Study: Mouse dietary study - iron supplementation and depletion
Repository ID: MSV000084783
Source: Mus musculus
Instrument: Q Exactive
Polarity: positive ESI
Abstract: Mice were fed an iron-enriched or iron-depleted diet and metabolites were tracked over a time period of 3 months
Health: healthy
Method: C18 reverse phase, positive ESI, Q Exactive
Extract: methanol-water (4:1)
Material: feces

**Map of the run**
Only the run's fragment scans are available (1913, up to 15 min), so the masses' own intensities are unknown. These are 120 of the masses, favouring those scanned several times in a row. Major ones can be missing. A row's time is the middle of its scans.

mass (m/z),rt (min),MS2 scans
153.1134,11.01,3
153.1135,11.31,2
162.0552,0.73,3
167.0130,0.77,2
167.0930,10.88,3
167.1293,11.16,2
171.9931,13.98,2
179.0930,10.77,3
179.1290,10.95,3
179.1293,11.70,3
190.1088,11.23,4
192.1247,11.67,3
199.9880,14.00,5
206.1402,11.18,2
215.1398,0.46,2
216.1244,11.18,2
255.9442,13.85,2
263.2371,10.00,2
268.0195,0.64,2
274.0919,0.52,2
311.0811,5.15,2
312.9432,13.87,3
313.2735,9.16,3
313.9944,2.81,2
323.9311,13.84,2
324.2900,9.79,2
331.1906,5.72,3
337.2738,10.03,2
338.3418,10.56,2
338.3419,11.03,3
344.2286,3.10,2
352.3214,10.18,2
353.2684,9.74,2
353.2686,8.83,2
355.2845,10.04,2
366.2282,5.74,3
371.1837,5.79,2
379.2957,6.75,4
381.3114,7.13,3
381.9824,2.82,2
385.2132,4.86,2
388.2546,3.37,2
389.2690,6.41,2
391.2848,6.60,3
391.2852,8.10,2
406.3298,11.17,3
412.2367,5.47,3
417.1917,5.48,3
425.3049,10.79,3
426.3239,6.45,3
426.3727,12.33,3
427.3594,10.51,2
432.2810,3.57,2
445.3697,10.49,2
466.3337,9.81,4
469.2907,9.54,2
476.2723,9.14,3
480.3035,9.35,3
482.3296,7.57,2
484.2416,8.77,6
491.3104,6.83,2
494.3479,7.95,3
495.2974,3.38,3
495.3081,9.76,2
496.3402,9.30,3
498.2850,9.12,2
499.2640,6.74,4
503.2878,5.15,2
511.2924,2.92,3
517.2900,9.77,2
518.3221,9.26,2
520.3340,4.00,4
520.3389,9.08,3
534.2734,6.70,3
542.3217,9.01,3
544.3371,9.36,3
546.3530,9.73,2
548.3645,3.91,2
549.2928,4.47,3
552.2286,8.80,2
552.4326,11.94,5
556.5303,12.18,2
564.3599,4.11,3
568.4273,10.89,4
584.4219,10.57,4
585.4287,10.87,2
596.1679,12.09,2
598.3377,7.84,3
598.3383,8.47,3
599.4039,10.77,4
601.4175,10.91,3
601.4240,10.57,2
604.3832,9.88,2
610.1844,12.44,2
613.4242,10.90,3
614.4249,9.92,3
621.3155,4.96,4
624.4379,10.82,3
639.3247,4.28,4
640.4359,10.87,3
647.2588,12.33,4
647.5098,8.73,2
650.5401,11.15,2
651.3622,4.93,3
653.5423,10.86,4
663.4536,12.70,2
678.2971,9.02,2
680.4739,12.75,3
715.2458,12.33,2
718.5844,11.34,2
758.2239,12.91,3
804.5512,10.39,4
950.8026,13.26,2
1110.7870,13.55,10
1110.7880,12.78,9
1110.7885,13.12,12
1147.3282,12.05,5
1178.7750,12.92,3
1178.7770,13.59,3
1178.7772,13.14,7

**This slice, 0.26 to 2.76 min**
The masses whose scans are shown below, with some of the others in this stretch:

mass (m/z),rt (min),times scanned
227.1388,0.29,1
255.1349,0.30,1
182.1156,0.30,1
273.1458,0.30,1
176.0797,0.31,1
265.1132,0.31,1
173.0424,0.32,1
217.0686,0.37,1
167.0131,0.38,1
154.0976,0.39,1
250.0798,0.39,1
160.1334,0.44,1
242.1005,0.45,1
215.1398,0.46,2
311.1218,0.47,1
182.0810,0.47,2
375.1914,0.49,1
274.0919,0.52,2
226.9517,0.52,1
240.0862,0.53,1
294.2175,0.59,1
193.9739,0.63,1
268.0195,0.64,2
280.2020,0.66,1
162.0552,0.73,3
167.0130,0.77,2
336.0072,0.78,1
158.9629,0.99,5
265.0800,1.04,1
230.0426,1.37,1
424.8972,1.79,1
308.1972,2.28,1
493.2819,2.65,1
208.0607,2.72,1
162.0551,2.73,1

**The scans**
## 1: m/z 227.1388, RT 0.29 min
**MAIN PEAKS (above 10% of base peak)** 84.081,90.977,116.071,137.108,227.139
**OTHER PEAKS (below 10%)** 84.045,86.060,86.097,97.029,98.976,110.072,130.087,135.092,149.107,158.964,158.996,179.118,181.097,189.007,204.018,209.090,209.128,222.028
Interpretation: Ion formula probably C11H19N2O3+. This spectrum alone may not be enough to confirm it.
Fragment ions:
227.139 C11H19N2O3+ (precursor)
209.128 C11H17N2O2+ loss of H2O
181.097 C9H13N2O2+ loss of C2H6O
179.118 C10H15N2O+ loss of CH4O2
149.107 C9H13N2+ loss of C2H6O3
137.108 C8H13N2+ loss of C3H6O3
135.092 C8H11N2+ loss of C3H8O3
130.087 C6H12NO2+ loss of C5H7NO
116.071 C5H10NO2+ loss of C6H9NO
97.029 C5H5O2+ loss of C6H14N2O
86.097 C5H12N+ loss of C6H7NO3
86.060 C4H8NO+ loss of C7H11NO2
84.081 C5H10N+ loss of C6H9NO3
84.045 C4H6NO+ loss of C7H13NO2
Structure candidates for C11H18N2O3 [M+H]+, most likely first:
1-(piperidine-2-carbonyl)pyrrolidine-2-carboxylic acid, O=C(O)C1CCCN1C(=O)C1CCCCN1, p=33%
CC1CCNC1C(=O)N1CCCC1C(=O)O, p=3%
something else, p=64%

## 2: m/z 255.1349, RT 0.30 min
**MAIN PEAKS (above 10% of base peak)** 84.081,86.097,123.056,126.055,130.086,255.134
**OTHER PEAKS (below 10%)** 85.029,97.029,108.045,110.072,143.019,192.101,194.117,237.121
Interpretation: Candidate ion formulas, none certain: C12H19N2O4+ 0.66. The first would be C12H18N2O4 as [M+H]+. If C12H19N2O4+: peaks explained: 130.086 C6H12NO2+, 126.055 C6H8NO2+, 123.056 C6H7N2O+, 108.045 C6H6NO+, 97.029 C5H5O2+, 86.097 C5H12N+, 85.029 C4H5O2+, 84.081 C5H10N+.

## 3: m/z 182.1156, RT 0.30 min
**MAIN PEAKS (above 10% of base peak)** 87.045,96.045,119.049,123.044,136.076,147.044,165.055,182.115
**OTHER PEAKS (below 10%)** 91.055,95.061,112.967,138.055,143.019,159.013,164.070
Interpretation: Ion formula probably C8H17NNaO2+.

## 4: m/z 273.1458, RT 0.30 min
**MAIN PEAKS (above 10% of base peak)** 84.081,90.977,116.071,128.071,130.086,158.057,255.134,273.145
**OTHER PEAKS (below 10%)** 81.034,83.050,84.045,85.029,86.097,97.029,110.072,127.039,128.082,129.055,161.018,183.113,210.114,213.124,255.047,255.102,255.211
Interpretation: By mass alone: 130.086 C6H12NO2+, 128.071 C6H10NO2+, 116.071 C5H10NO2+, 97.029 C5H5O2+, 86.097 C5H12N+, 85.029 C4H5O2+, 84.081 C5H10N+, 84.045 C4H6NO+, 81.034 C5H5O+. Commonly read as 84.081 (lysine or pipecolate immonium), though other structures fit.

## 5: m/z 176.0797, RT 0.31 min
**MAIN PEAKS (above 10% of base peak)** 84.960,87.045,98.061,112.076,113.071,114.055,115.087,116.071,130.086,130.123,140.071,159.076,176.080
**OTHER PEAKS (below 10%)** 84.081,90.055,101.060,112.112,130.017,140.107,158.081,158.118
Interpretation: Likely N-Acetylhistamine, CC(=O)NCCc1c[nH]cn1 (C7H11N3O, [M+Na]+). Another ion of the same compound would help confirm this.
Fragment ions:
176.080 C7H11N3NaO+ (precursor)
159.076 C7H10N3Na+•
113.071 C5H9N2O+ loss of C2H2NNa
112.076 C6H10NO+ loss of CHN2Na
98.061 C5H8NO+ loss of C2H3N2Na
84.081 C5H10N+ loss of C2HN2NaO

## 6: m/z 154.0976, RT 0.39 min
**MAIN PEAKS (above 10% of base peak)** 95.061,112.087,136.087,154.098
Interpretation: Comes out with scan 5, and together they fit one molecule, C7H11N3O, as [M+Na]+ there and [M+H]+ here. Likely N-Acetylhistamine, CC(=O)NCCc1c[nH]cn1 (C7H11N3O, [M+H]+).
Fragment ions:
154.098 C7H12N3O+ (precursor)
136.087 C7H10N3+ loss of H2O
112.087 C5H10N3+ loss of C2H2O
95.061 C5H7N2+ loss of C2H5NO
Structure candidates for C7H11N3O [M+H]+, most likely first:
N-Acetylhistamine, CC(=O)NCCc1c[nH]cn1, p=88%
something else, p=12%

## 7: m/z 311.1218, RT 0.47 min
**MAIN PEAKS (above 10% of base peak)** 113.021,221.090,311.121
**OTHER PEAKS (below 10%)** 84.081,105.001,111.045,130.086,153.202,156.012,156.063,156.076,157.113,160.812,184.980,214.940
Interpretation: Ion formula probably C12H20N2NaO6+.
Fragment ions:
311.121 C12H20N2NaO6+ (precursor)
221.090 C9H14N2NaO3+ loss of C3H6O3
156.063 C5H11NNaO3+ loss of C7H9NO3
130.086 C6H12NO2+ loss of C6H8NNaO4
113.021 C3H6NaO3+ loss of C9H14N2O3
111.045 C6H7O2+
84.081 C5H10N+
Structure candidates for C12H20N2O6 [M+Na]+, most likely first:
4-[5-(2,3,4-trihydroxybutyl)pyrazin-2-yl]butane-1,2,3-triol, OCC(O)C(O)Cc1cnc(CC(O)C(O)CO)cn1 (in silico), p=12%
4-[6-(2,3,4-trihydroxybutyl)pyrazin-2-yl]butane-1,2,3-triol, OCC(O)C(O)Cc1cncc(CC(O)C(O)CO)n1, p=4%
something else, p=84%

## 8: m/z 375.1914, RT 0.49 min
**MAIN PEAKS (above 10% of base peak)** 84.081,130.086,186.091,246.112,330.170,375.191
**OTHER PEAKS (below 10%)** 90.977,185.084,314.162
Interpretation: Ion formula probably C20H27N2O5+.
Fragment ions:
375.191 C20H27N2O5+ (precursor)
330.170 C19H24NO4+ loss of CH3NO
246.112 C14H16NO3+ loss of C6H11NO2
186.091 C12H12NO+ loss of C8H15NO4
185.084 C12H11NO+•
130.086 C6H12NO2+
84.081 C5H10N+

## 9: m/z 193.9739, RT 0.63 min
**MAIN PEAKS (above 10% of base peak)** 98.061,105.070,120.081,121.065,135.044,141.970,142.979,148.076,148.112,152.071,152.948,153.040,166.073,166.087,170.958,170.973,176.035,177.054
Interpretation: No confident match or formula.

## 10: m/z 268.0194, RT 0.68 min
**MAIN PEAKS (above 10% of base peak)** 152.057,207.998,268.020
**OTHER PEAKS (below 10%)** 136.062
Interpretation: Losses from the precursor: C2H4O2 to 207.998.

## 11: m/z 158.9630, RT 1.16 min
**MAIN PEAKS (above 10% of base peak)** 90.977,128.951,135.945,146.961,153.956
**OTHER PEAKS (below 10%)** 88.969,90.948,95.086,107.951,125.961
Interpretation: Reads as salt cluster ion.

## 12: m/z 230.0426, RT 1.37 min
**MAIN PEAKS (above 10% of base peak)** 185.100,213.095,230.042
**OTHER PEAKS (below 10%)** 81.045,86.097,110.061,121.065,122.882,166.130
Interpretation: By mass alone: 121.065 C8H9O+, 110.061 C6H8NO+, 81.045 C4H5N2+.

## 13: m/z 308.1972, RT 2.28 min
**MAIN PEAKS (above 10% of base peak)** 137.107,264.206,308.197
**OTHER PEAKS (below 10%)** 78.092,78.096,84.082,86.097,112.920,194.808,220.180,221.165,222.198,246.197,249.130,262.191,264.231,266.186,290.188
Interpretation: Ion formula probably C16H26N3O3+. Another ion of the same compound would help confirm this.
Fragment ions:
308.197 C16H26N3O3+ (precursor)
290.188 C16H24N3O2+ loss of H2O
266.186 C14H24N3O2+ loss of C2H2O
246.197 C15H24N3+ loss of CH2O3
221.165 C13H21N2O+ loss of C3H5NO2
137.107 C8H13N2+ loss of C8H13NO3
86.097 C5H12N+
84.082 C5H10N+

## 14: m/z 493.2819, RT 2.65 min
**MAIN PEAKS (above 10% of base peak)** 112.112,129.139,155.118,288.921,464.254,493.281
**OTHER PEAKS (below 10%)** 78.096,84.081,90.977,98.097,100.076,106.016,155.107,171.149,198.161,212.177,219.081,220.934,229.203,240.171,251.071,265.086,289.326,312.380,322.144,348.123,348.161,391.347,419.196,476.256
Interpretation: Tentatively O=C1C2c3cc(ccc3OC2c2ccc(O)cc2)C2CC(O)=NCCCN1CCCCNCCCN2 or a related isomer (C28H36N4O4, [M+H]+).
Fragment ions:
493.281 C28H37N4O4+ (precursor)
476.256 C28H34N3O4+ loss of NH3
348.161 C22H22NO3+ loss of C6H15N3O
348.123 C21H18NO4+ loss of C7H19N3
322.144 C20H20NO3+ loss of C8H17N3O
265.086 C17H13O3+
251.071 C16H11O3+
240.171 C12H22N3O2+
229.203 C11H25N4O+
219.081 C16H11O+
212.177 C11H22N3O+
198.161 C10H20N3O+
171.149 C9H19N2O+
155.118 C8H15N2O+
155.107 C9H15O2+
129.139 C7H17N2+
112.112 C7H14N+
100.076 C5H10NO+
98.097 C6H12N+
84.081 C5H10N+
Structure candidates for C28H36N4O4 [M+H]+, most likely first:
O=C1C2c3cc(ccc3OC2c2ccc(O)cc2)C2CC(O)=NCCCN1CCCCNCCCN2, p=42%
O=C1CC2NCCCNCCCCN(CCCN1)C(=O)C1c3c(cccc32)OC1c1ccc(O)cc1, p=13%
O=C1CC2NCCCNCCCCN(CCCN1)C(=O)C=Cc1ccc(O)c(c1)Oc1ccc2cc1, p=6%
something else, p=39%

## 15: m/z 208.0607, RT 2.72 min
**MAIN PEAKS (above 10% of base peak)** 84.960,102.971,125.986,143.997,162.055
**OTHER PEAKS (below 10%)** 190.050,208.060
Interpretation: C10H10NO4+; most likely C10H9NO4 as [M+H]+. No structure assigned. Some main peaks are unassigned, so the spectrum may be mixed.

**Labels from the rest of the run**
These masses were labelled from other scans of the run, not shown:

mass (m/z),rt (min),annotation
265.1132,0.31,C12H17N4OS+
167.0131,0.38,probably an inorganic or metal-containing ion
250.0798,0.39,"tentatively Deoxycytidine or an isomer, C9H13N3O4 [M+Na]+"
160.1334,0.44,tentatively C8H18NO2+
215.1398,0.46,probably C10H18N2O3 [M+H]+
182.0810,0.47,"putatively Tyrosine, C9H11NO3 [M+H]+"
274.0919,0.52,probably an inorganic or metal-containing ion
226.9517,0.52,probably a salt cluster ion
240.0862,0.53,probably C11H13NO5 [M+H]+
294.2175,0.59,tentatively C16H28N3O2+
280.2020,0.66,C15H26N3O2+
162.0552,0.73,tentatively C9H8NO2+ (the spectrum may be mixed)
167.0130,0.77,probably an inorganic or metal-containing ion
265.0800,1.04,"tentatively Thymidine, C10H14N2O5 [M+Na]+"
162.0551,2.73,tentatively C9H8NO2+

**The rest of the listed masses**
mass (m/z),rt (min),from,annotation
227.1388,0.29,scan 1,tentatively C11H19N2O3+
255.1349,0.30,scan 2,unknown
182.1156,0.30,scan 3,tentatively C8H17NNaO2+
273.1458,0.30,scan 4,unknown
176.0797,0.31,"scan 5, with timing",probably [M+Na]+ of the molecule that gives 154.0976 (likely N-Acetylhistamine)
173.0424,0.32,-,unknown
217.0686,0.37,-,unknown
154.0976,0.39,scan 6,"likely N-Acetylhistamine, C7H11N3O [M+H]+"
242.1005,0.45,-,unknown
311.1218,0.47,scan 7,tentatively C12H20N2NaO6+
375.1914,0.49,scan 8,tentatively C20H27N2O5+
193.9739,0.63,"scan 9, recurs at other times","unknown (perhaps background, or a peak's tail)"
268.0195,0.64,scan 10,unknown
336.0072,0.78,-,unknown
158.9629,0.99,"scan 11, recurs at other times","probably a salt cluster ion (perhaps background, or a peak's tail)"
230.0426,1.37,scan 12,unknown
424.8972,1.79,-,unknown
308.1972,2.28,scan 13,tentatively C16H26N3O3+
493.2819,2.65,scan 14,"tentatively O=C1C2c3cc(ccc3OC2c2ccc(O)cc2)C2CC(O)=NCCCN1CCCCNCCCN2 or an isomer, C28H36N4O4 [M+H]+"
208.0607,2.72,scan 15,probably C10H9NO4 [M+H]+ (the spectrum may be mixed)

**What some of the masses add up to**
- At 0.39 min, 2 masses probably come from one molecule, likely N-Acetylhistamine (C7H11N3O): 154.0976 [M+H]+ and 176.0797 [M+Na]+.